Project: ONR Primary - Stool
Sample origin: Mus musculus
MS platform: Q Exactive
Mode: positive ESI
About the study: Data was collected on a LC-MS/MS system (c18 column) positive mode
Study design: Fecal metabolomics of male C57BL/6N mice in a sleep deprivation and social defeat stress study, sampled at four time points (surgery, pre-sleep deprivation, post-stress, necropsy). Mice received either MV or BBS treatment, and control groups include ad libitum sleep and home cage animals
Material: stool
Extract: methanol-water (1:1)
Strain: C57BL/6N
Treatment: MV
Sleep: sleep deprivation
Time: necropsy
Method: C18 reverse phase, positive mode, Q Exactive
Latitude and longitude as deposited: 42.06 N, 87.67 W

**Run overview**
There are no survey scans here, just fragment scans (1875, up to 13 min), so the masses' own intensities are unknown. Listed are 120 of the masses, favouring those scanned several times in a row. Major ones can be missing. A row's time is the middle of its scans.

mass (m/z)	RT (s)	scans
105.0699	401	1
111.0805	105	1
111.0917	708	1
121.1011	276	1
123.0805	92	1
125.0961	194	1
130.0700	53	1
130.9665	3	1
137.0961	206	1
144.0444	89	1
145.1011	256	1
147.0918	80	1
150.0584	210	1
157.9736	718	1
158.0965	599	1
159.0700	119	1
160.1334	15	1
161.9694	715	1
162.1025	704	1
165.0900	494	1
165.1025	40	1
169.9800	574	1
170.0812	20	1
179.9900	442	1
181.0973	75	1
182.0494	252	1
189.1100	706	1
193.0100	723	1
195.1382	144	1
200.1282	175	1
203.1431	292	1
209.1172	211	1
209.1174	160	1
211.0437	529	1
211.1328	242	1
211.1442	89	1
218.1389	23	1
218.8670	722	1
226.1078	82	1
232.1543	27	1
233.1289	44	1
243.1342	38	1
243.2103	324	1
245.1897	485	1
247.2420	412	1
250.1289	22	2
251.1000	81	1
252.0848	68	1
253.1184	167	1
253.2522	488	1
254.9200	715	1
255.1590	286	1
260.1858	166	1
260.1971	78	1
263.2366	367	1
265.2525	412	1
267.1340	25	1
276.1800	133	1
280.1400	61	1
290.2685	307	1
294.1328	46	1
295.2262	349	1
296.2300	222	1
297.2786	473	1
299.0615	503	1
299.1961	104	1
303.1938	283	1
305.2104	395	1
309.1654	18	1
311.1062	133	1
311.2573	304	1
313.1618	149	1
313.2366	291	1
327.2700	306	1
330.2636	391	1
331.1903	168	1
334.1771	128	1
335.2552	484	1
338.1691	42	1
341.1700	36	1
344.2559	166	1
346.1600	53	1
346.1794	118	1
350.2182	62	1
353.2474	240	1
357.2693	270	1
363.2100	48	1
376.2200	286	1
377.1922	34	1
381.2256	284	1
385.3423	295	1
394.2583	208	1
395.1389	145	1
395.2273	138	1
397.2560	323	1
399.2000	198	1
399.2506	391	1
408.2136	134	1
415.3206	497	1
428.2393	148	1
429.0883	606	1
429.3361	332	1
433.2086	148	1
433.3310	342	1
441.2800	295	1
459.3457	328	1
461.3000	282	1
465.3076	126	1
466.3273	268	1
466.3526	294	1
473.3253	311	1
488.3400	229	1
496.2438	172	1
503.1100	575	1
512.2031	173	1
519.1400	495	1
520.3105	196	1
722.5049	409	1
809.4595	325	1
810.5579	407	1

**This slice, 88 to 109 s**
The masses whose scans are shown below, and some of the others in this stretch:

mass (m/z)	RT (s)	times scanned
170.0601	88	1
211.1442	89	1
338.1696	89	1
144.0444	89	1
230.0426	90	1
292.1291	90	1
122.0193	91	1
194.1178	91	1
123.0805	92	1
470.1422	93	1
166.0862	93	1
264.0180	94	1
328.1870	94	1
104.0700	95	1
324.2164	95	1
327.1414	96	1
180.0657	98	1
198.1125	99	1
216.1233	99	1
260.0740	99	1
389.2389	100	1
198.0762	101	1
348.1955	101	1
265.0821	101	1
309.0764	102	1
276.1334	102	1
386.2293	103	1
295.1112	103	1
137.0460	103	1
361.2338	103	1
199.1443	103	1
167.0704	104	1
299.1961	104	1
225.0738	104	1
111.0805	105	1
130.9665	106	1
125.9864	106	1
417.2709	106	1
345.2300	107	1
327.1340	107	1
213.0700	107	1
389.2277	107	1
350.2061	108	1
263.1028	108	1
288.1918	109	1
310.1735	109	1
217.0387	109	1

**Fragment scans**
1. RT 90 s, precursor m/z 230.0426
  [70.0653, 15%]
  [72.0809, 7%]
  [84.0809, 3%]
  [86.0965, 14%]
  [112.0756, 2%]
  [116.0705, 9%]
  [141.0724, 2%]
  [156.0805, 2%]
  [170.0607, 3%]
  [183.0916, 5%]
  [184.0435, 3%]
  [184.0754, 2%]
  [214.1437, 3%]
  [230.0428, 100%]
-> Best ion formula, uncertain: C10H9NNaO4+. This ion alone may not settle the call.

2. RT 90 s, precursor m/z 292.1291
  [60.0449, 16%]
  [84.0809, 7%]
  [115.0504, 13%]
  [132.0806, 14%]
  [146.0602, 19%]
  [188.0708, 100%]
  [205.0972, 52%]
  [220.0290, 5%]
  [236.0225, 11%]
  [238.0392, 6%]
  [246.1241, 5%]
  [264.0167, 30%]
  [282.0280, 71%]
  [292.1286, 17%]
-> [M+H]+ of C14H17N3O4; probably NC(CO)C(=O)NC(Cc1c[nH]c2ccccc12)C(=O)O or a near isomer. Estimated probability 0.73. Class: Carboxylic acids and derivatives.
Peak formulas, by exact mass: 292.1286 = precursor | 246.1241 = C13H16N3O2+ (loss of CH2O2) | 205.0972 = C11H13N2O2+ (loss of C3H5NO2) | 188.0708 = C11H10NO2+ | 146.0602 = C9H8NO+ | 132.0806 = C9H10N+ | 115.0504 = C4H7N2O2+ | 84.0809 = C5H10N+ | 60.0449 = C2H6NO+

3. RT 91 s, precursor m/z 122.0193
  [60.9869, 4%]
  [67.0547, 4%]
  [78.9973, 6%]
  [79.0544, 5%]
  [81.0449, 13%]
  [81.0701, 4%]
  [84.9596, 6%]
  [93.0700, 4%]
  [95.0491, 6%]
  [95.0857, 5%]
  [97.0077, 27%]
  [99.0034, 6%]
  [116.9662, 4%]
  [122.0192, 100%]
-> No formula scored well. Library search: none.

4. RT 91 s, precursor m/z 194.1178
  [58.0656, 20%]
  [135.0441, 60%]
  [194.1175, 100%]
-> C11H16NO2+; most likely C11H16NO2 as [M]+. No structure assigned. Estimated probability 0.88.
Possible structures for C11H16NO2 [M]+ (probability): 0.50 (4-carboxyphenyl)methyl-trimethylazanium, C[N+](C)(C)Cc1ccc(C(=O)O)cc1 | 0.06 (3-carboxyphenyl)methyl-trimethylazanium, C[N+](C)(C)Cc1cccc(C(=O)O)c1 | 0.44 none of these
Peak formulas, by exact mass: 194.1175 = precursor | 135.0441 = C8H7O2+ (loss of C3H9N) | 58.0656 = C3H8N+

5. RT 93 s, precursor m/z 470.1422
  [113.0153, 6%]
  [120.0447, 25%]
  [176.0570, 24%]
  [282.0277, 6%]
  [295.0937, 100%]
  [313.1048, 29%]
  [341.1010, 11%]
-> C20H20N7O7+; most likely C20H19N7O7 as [M+H]+. No structure assigned. Estimated probability 0.96. Class: Carboxylic acids and derivatives.
Possible structures for C20H19N7O7 [M+H]+ (probability): 0.45 N=c1nc(O)c2nc(CN(C=O)c3ccc(C(=O)NC(CCC(=O)O)C(=O)O)cc3)cnc2[nH]1 | 0.55 none of these
Peak formulas, by exact mass: 313.1048 = C14H13N6O3+ | 176.0570 = C7H6N5O+ | 120.0447 = C7H6NO+

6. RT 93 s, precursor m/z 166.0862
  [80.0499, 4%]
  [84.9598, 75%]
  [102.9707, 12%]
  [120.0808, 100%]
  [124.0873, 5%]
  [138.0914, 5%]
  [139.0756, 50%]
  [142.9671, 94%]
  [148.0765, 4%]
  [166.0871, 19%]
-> Tentatively Phenylalanine, NC(Cc1ccccc1)C(=O)O or a related isomer (C9H11NO2, [M+H]+). Some main peaks are unassigned, so the spectrum may be mixed.

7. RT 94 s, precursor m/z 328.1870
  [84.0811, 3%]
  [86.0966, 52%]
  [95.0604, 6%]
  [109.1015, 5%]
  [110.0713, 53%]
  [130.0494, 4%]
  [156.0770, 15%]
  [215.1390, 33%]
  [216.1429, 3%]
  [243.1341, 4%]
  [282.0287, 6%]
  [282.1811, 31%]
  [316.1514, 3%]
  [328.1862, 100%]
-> Best ion formula, uncertain: C15H26N3O5+. This scan alone may not settle the call. Estimated probability 0.66.
Peak formulas, by exact mass: 328.1862 = precursor | 282.1811 = C14H24N3O3+ (loss of CH2O2) | 243.1341 = C11H19N2O4+ (loss of C4H7NO) | 215.1390 = C10H19N2O3+ | 156.0770 = C6H10N3O2+ | 130.0494 = C5H8NO3+ | 110.0713 = C5H8N3+ | 109.1015 = C8H13+ | 95.0604 = C5H7N2+ | 86.0966 = C5H12N+ | 84.0811 = C5H10N+

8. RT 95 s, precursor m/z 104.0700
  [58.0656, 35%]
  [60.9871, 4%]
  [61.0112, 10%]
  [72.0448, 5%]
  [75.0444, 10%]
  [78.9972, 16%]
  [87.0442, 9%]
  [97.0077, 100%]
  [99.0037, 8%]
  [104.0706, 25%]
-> C4H10NO2+; most likely C4H9NO2 as [M+H]+. No structure assigned. Some main peaks are unassigned, so the spectrum may be mixed.

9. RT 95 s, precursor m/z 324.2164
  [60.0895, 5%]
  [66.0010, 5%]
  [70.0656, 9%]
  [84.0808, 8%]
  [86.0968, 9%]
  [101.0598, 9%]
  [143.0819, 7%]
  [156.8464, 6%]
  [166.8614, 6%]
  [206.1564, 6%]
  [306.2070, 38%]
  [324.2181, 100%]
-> The ion is C18H30NO4+. Estimated probability 0.96.
Possible structures for C18H29NO4 [M+H]+ (probability): 0.17 CCCC1(CO)CCN(CCOc2ccccc2OC)CC1O | 0.09 CCC(O)c1ccc(OCC(O)CN2CCCCC2)c(OC)c1 | 0.03 1-propyl-3-[(3,4,5-trimethoxyphenyl)methyl]piperidin-4-ol, CCCN1CCC(O)C(Cc2cc(OC)c(OC)c(OC)c2)C1 | 0.71 none of these
Peak formulas, by exact mass: 324.2181 = precursor | 306.2070 = C18H28NO3+ (loss of H2O) | 101.0598 = C5H9O2+ | 86.0968 = C5H12N+ | 84.0808 = C5H10N+ | 70.0656 = C4H8N+

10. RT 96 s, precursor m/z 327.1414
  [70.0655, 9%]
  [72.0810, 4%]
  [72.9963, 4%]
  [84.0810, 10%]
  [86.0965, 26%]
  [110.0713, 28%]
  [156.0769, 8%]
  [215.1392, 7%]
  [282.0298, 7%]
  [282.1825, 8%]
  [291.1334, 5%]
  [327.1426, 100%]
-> Small ions: 156.0769 C6H10N3O2+, 110.0713 C5H8N3+, 86.0965 C5H12N+, 84.0810 C5H10N+, 72.0810 C4H10N+, 70.0655 C4H8N+. Formula candidates: C12H19N6O5+ 0.13. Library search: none.

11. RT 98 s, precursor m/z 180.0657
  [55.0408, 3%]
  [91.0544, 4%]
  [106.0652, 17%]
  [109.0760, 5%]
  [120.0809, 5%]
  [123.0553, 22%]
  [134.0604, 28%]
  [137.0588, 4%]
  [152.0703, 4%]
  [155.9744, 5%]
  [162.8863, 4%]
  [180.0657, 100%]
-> C9H10NO3+; most likely C9H9NO3 as [M+H]+. No structure assigned. Estimated probability 0.92.
Possible structures for C9H9NO3 [M+H]+ (probability): 0.09 2-(2-methylanilino)-2-oxoacetic acid, Cc1ccccc1NC(=O)C(=O)O | 0.04 2-(4-methylanilino)-2-oxoacetic acid, Cc1ccc(NC(=O)C(=O)O)cc1 | 0.87 none of these
Peak formulas, by exact mass: 180.0657 = precursor | 152.0703 = C8H10NO2+ (loss of CO) | 137.0588 = C8H9O2+ (loss of HNCO) | 134.0604 = C8H8NO+ (loss of CH2O2) | 106.0652 = C7H8N+ (loss of C2H2O3) | 91.0544 = C7H7+ (loss of C2H3NO3)

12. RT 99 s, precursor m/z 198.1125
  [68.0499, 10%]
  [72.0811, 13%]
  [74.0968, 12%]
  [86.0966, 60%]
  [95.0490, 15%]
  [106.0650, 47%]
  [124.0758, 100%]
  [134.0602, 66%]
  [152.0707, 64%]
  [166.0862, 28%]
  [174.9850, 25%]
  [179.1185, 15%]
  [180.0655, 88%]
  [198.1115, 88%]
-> The ion is C10H16NO3+. Estimated probability 1.00.
Peak formulas, by exact mass: 198.1115 = precursor | 166.0862 = C9H12NO2+ (loss of CH4O) | 152.0707 = C8H10NO2+ (loss of C2H6O) | 134.0602 = C8H8NO+ | 124.0758 = C7H10NO+ (loss of C3H6O2) | 106.0650 = C7H8N+ (loss of C3H8O3) | 95.0490 = C6H7O+ | 86.0966 = C5H12N+ | 74.0968 = C4H12N+ | 72.0811 = C4H10N+ | 68.0499 = C4H6N+

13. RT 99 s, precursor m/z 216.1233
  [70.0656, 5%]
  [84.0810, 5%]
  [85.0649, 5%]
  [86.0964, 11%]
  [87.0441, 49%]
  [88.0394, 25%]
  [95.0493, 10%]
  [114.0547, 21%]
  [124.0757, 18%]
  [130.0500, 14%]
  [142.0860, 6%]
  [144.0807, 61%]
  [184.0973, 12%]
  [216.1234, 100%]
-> The ion is C10H18NO4+. Estimated probability 0.97. Class: Carboxylic acids and derivatives.
Peak formulas, by exact mass: 216.1234 = precursor | 184.0973 = C9H14NO3+ (loss of CH4O) | 144.0807 = C10H10N+ | 142.0860 = C7H12NO2+ (loss of C3H6O2) | 130.0500 = C5H8NO3+ (loss of C5H10O) | 124.0757 = C7H10NO+ (loss of C3H8O3) | 114.0547 = C5H8NO2+ | 95.0493 = C6H7O+ | 88.0394 = C3H6NO2+ | 87.0441 = C4H7O2+ | 86.0964 = C5H12N+ | 85.0649 = C5H9O+ | 84.0810 = C5H10N+ | 70.0656 = C4H8N+

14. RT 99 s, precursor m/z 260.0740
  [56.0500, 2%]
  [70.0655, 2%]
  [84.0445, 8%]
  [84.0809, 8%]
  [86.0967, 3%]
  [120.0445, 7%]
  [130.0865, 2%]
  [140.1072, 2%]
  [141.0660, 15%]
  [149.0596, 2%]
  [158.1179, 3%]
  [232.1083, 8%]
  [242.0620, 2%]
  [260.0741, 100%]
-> Small ions: 141.0660 C6H9N2O2+, 130.0865 C6H12NO2+, 84.0445 C4H6NO+, 70.0655 C4H8N+, 56.0500 C3H6N+. No formula scored well. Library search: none.

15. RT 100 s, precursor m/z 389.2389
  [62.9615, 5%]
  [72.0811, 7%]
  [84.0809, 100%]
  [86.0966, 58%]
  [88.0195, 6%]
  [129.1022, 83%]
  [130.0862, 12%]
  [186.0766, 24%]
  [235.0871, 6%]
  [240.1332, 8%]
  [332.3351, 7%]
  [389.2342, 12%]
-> Tentatively Lys-Ile-Glu, CCC(C)C(NC(=O)C(N)CCCCN)C(=O)NC(CCC(=O)O)C(=O)O or a related isomer (C17H32N4O6, [M+H]+). Estimated probability 0.50. Class: Polypeptides.
Possible structures for C17H32N4O6 [M+H]+ (probability): 0.30 Lys-Ile-Glu, CCC(C)C(NC(=O)C(N)CCCCN)C(=O)NC(CCC(=O)O)C(=O)O | 0.11 Lys-Leu-Glu, CC(C)CC(NC(=O)C(N)CCCCN)C(=O)NC(CCC(=O)O)C(=O)O | 0.59 none of these
Peak formulas, by exact mass: 240.1332 = C11H18N3O3+ | 186.0766 = C8H12NO4+ | 130.0862 = C6H12NO2+ | 129.1022 = C6H13N2O+ | 86.0966 = C5H12N+ | 84.0809 = C5H10N+ | 72.0811 = C4H10N+

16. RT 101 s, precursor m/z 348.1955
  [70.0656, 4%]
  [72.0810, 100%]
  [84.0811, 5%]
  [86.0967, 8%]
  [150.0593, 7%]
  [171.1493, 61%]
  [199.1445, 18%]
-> Tentatively Val-Val-Met, CSCCC(NC(=O)C(NC(=O)C(N)C(C)C)C(C)C)C(=O)O or a related isomer (C15H29N3O4S, [M+H]+). Estimated probability 0.54.
Peak formulas, by exact mass: 199.1445 = C10H19N2O2+ | 171.1493 = C9H19N2O+ | 150.0593 = C5H12NO2S+ | 86.0967 = C5H12N+ | 84.0811 = C5H10N+ | 72.0810 = C4H10N+ | 70.0656 = C4H8N+

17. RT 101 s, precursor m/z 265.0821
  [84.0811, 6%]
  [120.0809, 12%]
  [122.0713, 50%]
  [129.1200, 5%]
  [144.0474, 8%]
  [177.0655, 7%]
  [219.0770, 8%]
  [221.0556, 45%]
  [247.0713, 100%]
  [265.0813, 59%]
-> Best ion formula, uncertain: C12H13N2O5+. Estimated probability 0.59.
Possible structures for C12H12N2O5 [M+H]+ (probability): 0.47 temodox, Cc1c(C(=O)OCCO)[n+]([O-])c2ccccc2[n+]1[O-] | 0.53 none of these
Peak formulas, by exact mass: 265.0813 = precursor | 247.0713 = C12H11N2O4+ (loss of H2O) | 221.0556 = C10H9N2O4+ (loss of C2H4O) | 219.0770 = C11H11N2O3+ (loss of CH2O2) | 177.0655 = C9H9N2O2+ (loss of C3H4O3) | 120.0809 = C8H10N+

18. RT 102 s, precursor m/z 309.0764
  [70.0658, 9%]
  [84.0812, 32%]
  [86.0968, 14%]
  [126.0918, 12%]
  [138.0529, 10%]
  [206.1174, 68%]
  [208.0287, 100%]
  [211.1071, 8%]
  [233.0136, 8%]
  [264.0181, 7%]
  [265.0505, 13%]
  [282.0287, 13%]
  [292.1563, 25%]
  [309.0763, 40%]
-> Small ions: 126.0918 C7H12NO+, 86.0968 C5H12N+, 84.0812 C5H10N+, 70.0658 C4H8N+. No formula scored well. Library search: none.

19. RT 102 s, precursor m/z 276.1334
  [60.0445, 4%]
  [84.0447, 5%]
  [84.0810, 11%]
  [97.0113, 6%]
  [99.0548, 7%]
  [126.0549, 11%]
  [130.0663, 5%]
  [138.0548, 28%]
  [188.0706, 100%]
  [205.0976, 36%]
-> Tentatively Alanyl-tryptophan, CC(N)C(=O)NC(Cc1c[nH]c2ccccc12)C(=O)O or a related isomer (C14H17N3O3, [M+H]+). Estimated probability 0.63. Class: Carboxylic acids and derivatives.
Peak formulas, by exact mass: 205.0976 = C11H13N2O2+ (loss of C3H5NO) | 188.0706 = C11H10NO2+ (loss of C3H8N2O) | 138.0548 = C7H8NO2+ | 126.0549 = C6H8NO2+ | 99.0548 = C4H7N2O+ | 84.0810 = C5H10N+ | 84.0447 = C4H6NO+ | 60.0445 = C2H6NO+

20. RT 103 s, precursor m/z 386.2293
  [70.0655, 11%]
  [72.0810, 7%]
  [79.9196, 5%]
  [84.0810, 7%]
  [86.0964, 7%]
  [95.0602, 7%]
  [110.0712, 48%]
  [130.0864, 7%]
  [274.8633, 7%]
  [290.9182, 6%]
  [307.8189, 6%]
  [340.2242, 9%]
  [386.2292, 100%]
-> Best ion formula, uncertain: C18H32N3O6+. Estimated probability 0.74.
Peak formulas, by exact mass: 386.2292 = precursor | 340.2242 = C17H30N3O4+ (loss of CH2O2) | 130.0864 = C6H12NO2+ | 110.0712 = C5H8N3+ | 95.0602 = C5H7N2+ | 86.0964 = C5H12N+ | 84.0810 = C5H10N+ | 72.0810 = C4H10N+ | 70.0655 = C4H8N+

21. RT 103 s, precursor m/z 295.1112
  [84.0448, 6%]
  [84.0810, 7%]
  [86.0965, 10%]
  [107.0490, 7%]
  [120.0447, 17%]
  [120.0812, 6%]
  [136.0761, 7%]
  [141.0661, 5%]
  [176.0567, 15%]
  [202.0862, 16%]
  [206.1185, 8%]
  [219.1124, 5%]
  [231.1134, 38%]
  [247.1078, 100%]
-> [M+H]+ of C14H18N2O3S; probably CSCCC1NC(=O)C(Cc2ccc(O)cc2)NC1=O or a near isomer. Estimated probability 0.73. Class: Carboxylic acids and derivatives.
Peak formulas, by exact mass: 247.1078 = C13H15N2O3+ (loss of CH4S) | 231.1134 = C13H15N2O2+ (loss of CH4OS) | 219.1124 = C12H15N2O2+ (loss of C2H4OS) | 206.1185 = C12H16NO2+ (loss of C2H3NOS) | 202.0862 = C12H12NO2+ (loss of C2H7NOS) | 141.0661 = C6H9N2O2+ | 136.0761 = C8H10NO+ | 120.0812 = C8H10N+ | 120.0447 = C7H6NO+ | 107.0490 = C7H7O+ | 86.0965 = C5H12N+ | 84.0810 = C5H10N+ | 84.0448 = C4H6NO+

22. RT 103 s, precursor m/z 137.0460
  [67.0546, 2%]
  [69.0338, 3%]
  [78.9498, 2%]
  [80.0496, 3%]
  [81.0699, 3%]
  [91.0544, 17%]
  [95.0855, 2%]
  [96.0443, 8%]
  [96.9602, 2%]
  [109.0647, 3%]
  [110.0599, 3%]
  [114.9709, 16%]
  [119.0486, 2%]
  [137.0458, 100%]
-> C5H5N4O+; most likely C5H4N4O as [M+H]+. No structure assigned.

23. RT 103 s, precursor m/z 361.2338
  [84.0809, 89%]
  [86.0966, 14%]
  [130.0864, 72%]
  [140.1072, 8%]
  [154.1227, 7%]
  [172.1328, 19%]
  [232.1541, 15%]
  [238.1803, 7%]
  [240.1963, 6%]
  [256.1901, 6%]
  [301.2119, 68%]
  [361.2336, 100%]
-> C17H33N2O6+; most likely C17H32N2O6 as [M+H]+. No structure assigned. Estimated probability 0.93. Class: Carboxylic acids and derivatives.
Peak formulas, by exact mass: 361.2336 = precursor | 301.2119 = C15H29N2O4+ (loss of C2H4O2) | 256.1901 = C14H26NO3+ | 240.1963 = C14H26NO2+ | 238.1803 = C14H24NO2+ | 232.1541 = C11H22NO4+ | 172.1328 = C9H18NO2+ | 154.1227 = C9H16NO+ | 140.1072 = C8H14NO+ | 130.0864 = C6H12NO2+ | 86.0966 = C5H12N+ | 84.0809 = C5H10N+

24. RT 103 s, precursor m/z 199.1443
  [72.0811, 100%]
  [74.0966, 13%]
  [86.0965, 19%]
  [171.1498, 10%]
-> The ion is C10H19N2O2+. Estimated probability 1.00.
Peak formulas, by exact mass: 171.1498 = C9H19N2O+ (loss of CO) | 86.0965 = C5H12N+ | 74.0966 = C4H12N+ | 72.0811 = C4H10N+

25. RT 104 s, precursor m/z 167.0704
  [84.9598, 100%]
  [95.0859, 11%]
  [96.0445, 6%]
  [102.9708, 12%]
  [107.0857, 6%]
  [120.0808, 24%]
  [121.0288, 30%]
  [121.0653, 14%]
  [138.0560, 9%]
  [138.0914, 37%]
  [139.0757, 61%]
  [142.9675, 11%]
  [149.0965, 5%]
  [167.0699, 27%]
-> Neutral losses: CO to 139.0757, CH2O2 to 121.0653, C2H6O to 121.0288. Small ions: 139.0757 C8H11O2+, 121.0653 C8H9O+, 107.0857 C8H11+, 96.0445 C5H6NO+, 95.0859 C7H11+. No formula scored well. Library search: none.

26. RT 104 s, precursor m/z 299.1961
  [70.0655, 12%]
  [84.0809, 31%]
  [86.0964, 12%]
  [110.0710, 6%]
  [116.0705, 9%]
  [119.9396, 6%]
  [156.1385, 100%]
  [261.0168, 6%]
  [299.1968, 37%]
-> Best ion formula, uncertain: C15H27N2O4+. Estimated probability 0.64.
Peak formulas, by exact mass: 299.1968 = precursor | 156.1385 = C9H18NO+ | 116.0705 = C5H10NO2+ | 86.0964 = C5H12N+ | 84.0809 = C5H10N+ | 70.0655 = C4H8N+

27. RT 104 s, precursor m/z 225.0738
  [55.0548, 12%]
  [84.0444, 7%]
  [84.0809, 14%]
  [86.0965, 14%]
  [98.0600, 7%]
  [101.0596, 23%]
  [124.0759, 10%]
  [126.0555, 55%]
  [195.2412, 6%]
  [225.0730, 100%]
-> Small ions: 101.0596 C5H9O2+, 84.0444 C4H6NO+, 55.0548 C4H7+. No formula scored well. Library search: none.

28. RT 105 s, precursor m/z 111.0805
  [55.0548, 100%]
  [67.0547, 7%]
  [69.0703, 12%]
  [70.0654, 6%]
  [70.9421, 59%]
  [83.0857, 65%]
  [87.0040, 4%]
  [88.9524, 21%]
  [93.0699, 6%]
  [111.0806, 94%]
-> The ion is C7H11O+. Estimated probability 1.00.
Peak formulas, by exact mass: 111.0806 = precursor | 93.0699 = C7H9+ (loss of H2O) | 83.0857 = C6H11+ (loss of CO) | 69.0703 = C5H9+ (loss of C2H2O) | 67.0547 = C5H7+ (loss of C2H4O) | 55.0548 = C4H7+ (loss of C3H4O)

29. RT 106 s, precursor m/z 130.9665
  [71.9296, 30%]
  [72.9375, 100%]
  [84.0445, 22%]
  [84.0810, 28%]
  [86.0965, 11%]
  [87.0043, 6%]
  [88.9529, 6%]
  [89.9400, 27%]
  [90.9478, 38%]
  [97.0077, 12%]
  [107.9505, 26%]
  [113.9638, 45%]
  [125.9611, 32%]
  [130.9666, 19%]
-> Reads as inorganic or metal-containing ion. Estimated probability 0.80.

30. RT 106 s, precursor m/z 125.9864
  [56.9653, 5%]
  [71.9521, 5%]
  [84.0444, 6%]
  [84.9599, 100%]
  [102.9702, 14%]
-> Reads as calcium adduct ion (CaC3H4NO2+). Estimated probability 0.65.

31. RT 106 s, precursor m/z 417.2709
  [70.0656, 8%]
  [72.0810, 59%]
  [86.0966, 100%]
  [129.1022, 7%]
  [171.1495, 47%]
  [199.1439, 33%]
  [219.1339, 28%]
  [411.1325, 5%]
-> C19H37N4O6+; most likely C19H36N4O6 as [M+H]+. No structure assigned. Estimated probability 0.99. Class: Polypeptides.
Possible structures for C19H36N4O6 [M+H]+ (probability): 0.08 CCC(C)C(NC(=O)C(NC(=O)C(N)C(C)C)C(C)C)C(=O)NC(CO)C(=O)O (in silico) | 0.03 CC(C)CC(NC(=O)C(NC(=O)C(N)C(C)C)C(C)C)C(=O)NC(CO)C(=O)O (in silico) | 0.89 none of these
Peak formulas, by exact mass: 219.1339 = C9H19N2O4+ | 199.1439 = C10H19N2O2+ | 171.1495 = C9H19N2O+ | 129.1022 = C6H13N2O+ | 86.0966 = C5H12N+ | 72.0810 = C4H10N+ | 70.0656 = C4H8N+

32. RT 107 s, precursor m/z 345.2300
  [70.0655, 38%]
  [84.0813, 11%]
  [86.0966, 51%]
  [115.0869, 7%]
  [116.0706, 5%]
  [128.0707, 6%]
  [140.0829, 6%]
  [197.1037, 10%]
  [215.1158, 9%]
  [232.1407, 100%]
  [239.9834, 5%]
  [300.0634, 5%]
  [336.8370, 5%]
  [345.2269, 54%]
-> Small ions: 128.0707 C6H10NO2+, 116.0706 C5H10NO2+, 115.0869 C5H11N2O+, 86.0966 C5H12N+, 84.0813 C5H10N+, 70.0655 C4H8N+. No formula scored well. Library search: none.

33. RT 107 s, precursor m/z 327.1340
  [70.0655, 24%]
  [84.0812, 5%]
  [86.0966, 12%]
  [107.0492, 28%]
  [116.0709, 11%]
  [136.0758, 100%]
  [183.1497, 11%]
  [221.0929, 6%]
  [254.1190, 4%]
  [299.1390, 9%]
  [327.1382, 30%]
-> [M+H]+ of C18H18N2O4; probably O=C1NC(Cc2ccc(O)cc2)C(=O)NC1Cc1ccc(O)cc1 or a near isomer. Estimated probability 0.74. Class: Carboxylic acids and derivatives.
Peak formulas, by exact mass: 299.1390 = C17H19N2O3+ (loss of CO) | 221.0929 = C11H13N2O3+ | 136.0758 = C8H10NO+ | 116.0709 = C5H10NO2+ | 107.0492 = C7H7O+ | 86.0966 = C5H12N+ | 84.0812 = C5H10N+ | 70.0655 = C4H8N+

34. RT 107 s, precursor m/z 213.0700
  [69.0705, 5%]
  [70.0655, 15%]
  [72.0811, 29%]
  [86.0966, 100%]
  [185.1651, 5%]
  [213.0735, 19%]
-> Small ions: 86.0966 C5H12N+, 72.0811 C4H10N+, 70.0655 C4H8N+. Formula candidates: C9H13N2O2S+ 0.18. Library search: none.

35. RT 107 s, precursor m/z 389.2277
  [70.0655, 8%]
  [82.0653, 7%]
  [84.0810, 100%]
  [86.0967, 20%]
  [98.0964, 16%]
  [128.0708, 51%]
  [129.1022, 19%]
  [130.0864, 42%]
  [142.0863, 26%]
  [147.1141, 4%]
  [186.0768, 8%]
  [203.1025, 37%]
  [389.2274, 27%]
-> C18H33N2O7+; most likely C18H32N2O7 as [M+H]+. No structure assigned. Estimated probability 0.94. Class: Carboxylic acids and derivatives.
Peak formulas, by exact mass: 389.2274 = precursor | 203.1025 = C8H15N2O4+ | 186.0768 = C8H12NO4+ | 142.0863 = C7H12NO2+ | 130.0864 = C6H12NO2+ | 129.1022 = C6H13N2O+ | 128.0708 = C6H10NO2+ | 98.0964 = C6H12N+ | 86.0967 = C5H12N+ | 84.0810 = C5H10N+ | 82.0653 = C5H8N+ | 70.0655 = C4H8N+

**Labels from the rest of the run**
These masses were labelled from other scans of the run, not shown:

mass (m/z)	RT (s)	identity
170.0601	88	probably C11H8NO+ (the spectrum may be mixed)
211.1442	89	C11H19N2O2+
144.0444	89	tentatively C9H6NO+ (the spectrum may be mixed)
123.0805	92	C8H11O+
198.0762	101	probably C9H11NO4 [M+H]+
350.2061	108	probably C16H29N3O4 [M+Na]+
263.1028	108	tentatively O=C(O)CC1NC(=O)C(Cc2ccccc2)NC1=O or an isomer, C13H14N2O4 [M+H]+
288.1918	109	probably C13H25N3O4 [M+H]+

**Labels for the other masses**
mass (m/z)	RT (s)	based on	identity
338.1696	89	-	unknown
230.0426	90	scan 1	tentatively C10H9NNaO4+
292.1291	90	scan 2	likely NC(CO)C(=O)NC(Cc1c[nH]c2ccccc12)C(=O)O or an isomer, C14H17N3O4 [M+H]+
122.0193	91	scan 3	unknown
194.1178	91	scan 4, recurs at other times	probably C11H16NO2 [M]+ (perhaps background, or a peak's tail)
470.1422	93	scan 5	probably C20H19N7O7 [M+H]+
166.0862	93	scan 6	tentatively Phenylalanine or an isomer, C9H11NO2 [M+H]+ (the spectrum may be mixed)
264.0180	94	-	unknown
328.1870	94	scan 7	tentatively C15H26N3O5+
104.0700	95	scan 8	probably C4H9NO2 [M+H]+ (the spectrum may be mixed)
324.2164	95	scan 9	C18H30NO4+
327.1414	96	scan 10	unknown
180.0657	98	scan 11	probably C9H9NO3 [M+H]+
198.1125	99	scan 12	C10H16NO3+
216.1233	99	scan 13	C10H18NO4+
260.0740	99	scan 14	unknown
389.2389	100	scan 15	tentatively Lys-Ile-Glu or an isomer, C17H32N4O6 [M+H]+
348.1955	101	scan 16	tentatively Val-Val-Met or an isomer, C15H29N3O4S [M+H]+
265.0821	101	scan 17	tentatively C12H13N2O5+
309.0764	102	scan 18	unknown
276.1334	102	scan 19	tentatively Alanyl-tryptophan or an isomer, C14H17N3O3 [M+H]+
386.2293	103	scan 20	tentatively C18H32N3O6+
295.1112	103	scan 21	likely CSCCC1NC(=O)C(Cc2ccc(O)cc2)NC1=O or an isomer, C14H18N2O3S [M+H]+
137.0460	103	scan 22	probably C5H4N4O [M+H]+
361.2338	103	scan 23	probably C17H32N2O6 [M+H]+
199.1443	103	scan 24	C10H19N2O2+
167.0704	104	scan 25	unknown
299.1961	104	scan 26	tentatively C15H27N2O4+
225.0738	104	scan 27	unknown
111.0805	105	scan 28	C7H11O+
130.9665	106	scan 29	probably an inorganic or metal-containing ion
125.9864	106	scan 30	probably a calcium adduct ion
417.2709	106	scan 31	probably C19H36N4O6 [M+H]+
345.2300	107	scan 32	unknown
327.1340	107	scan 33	likely O=C1NC(Cc2ccc(O)cc2)C(=O)NC1Cc1ccc(O)cc1 or an isomer, C18H18N2O4 [M+H]+
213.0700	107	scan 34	unknown
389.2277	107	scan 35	probably C18H32N2O7 [M+H]+
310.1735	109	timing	probably [M+Na]+ of the molecule that gives 288.1918 (C13H25N3O4)
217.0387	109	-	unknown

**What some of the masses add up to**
- At 109 s, 2 masses probably come from one molecule, C13H25N3O4: 288.1918 [M+H]+ and 310.1735 [M+Na]+.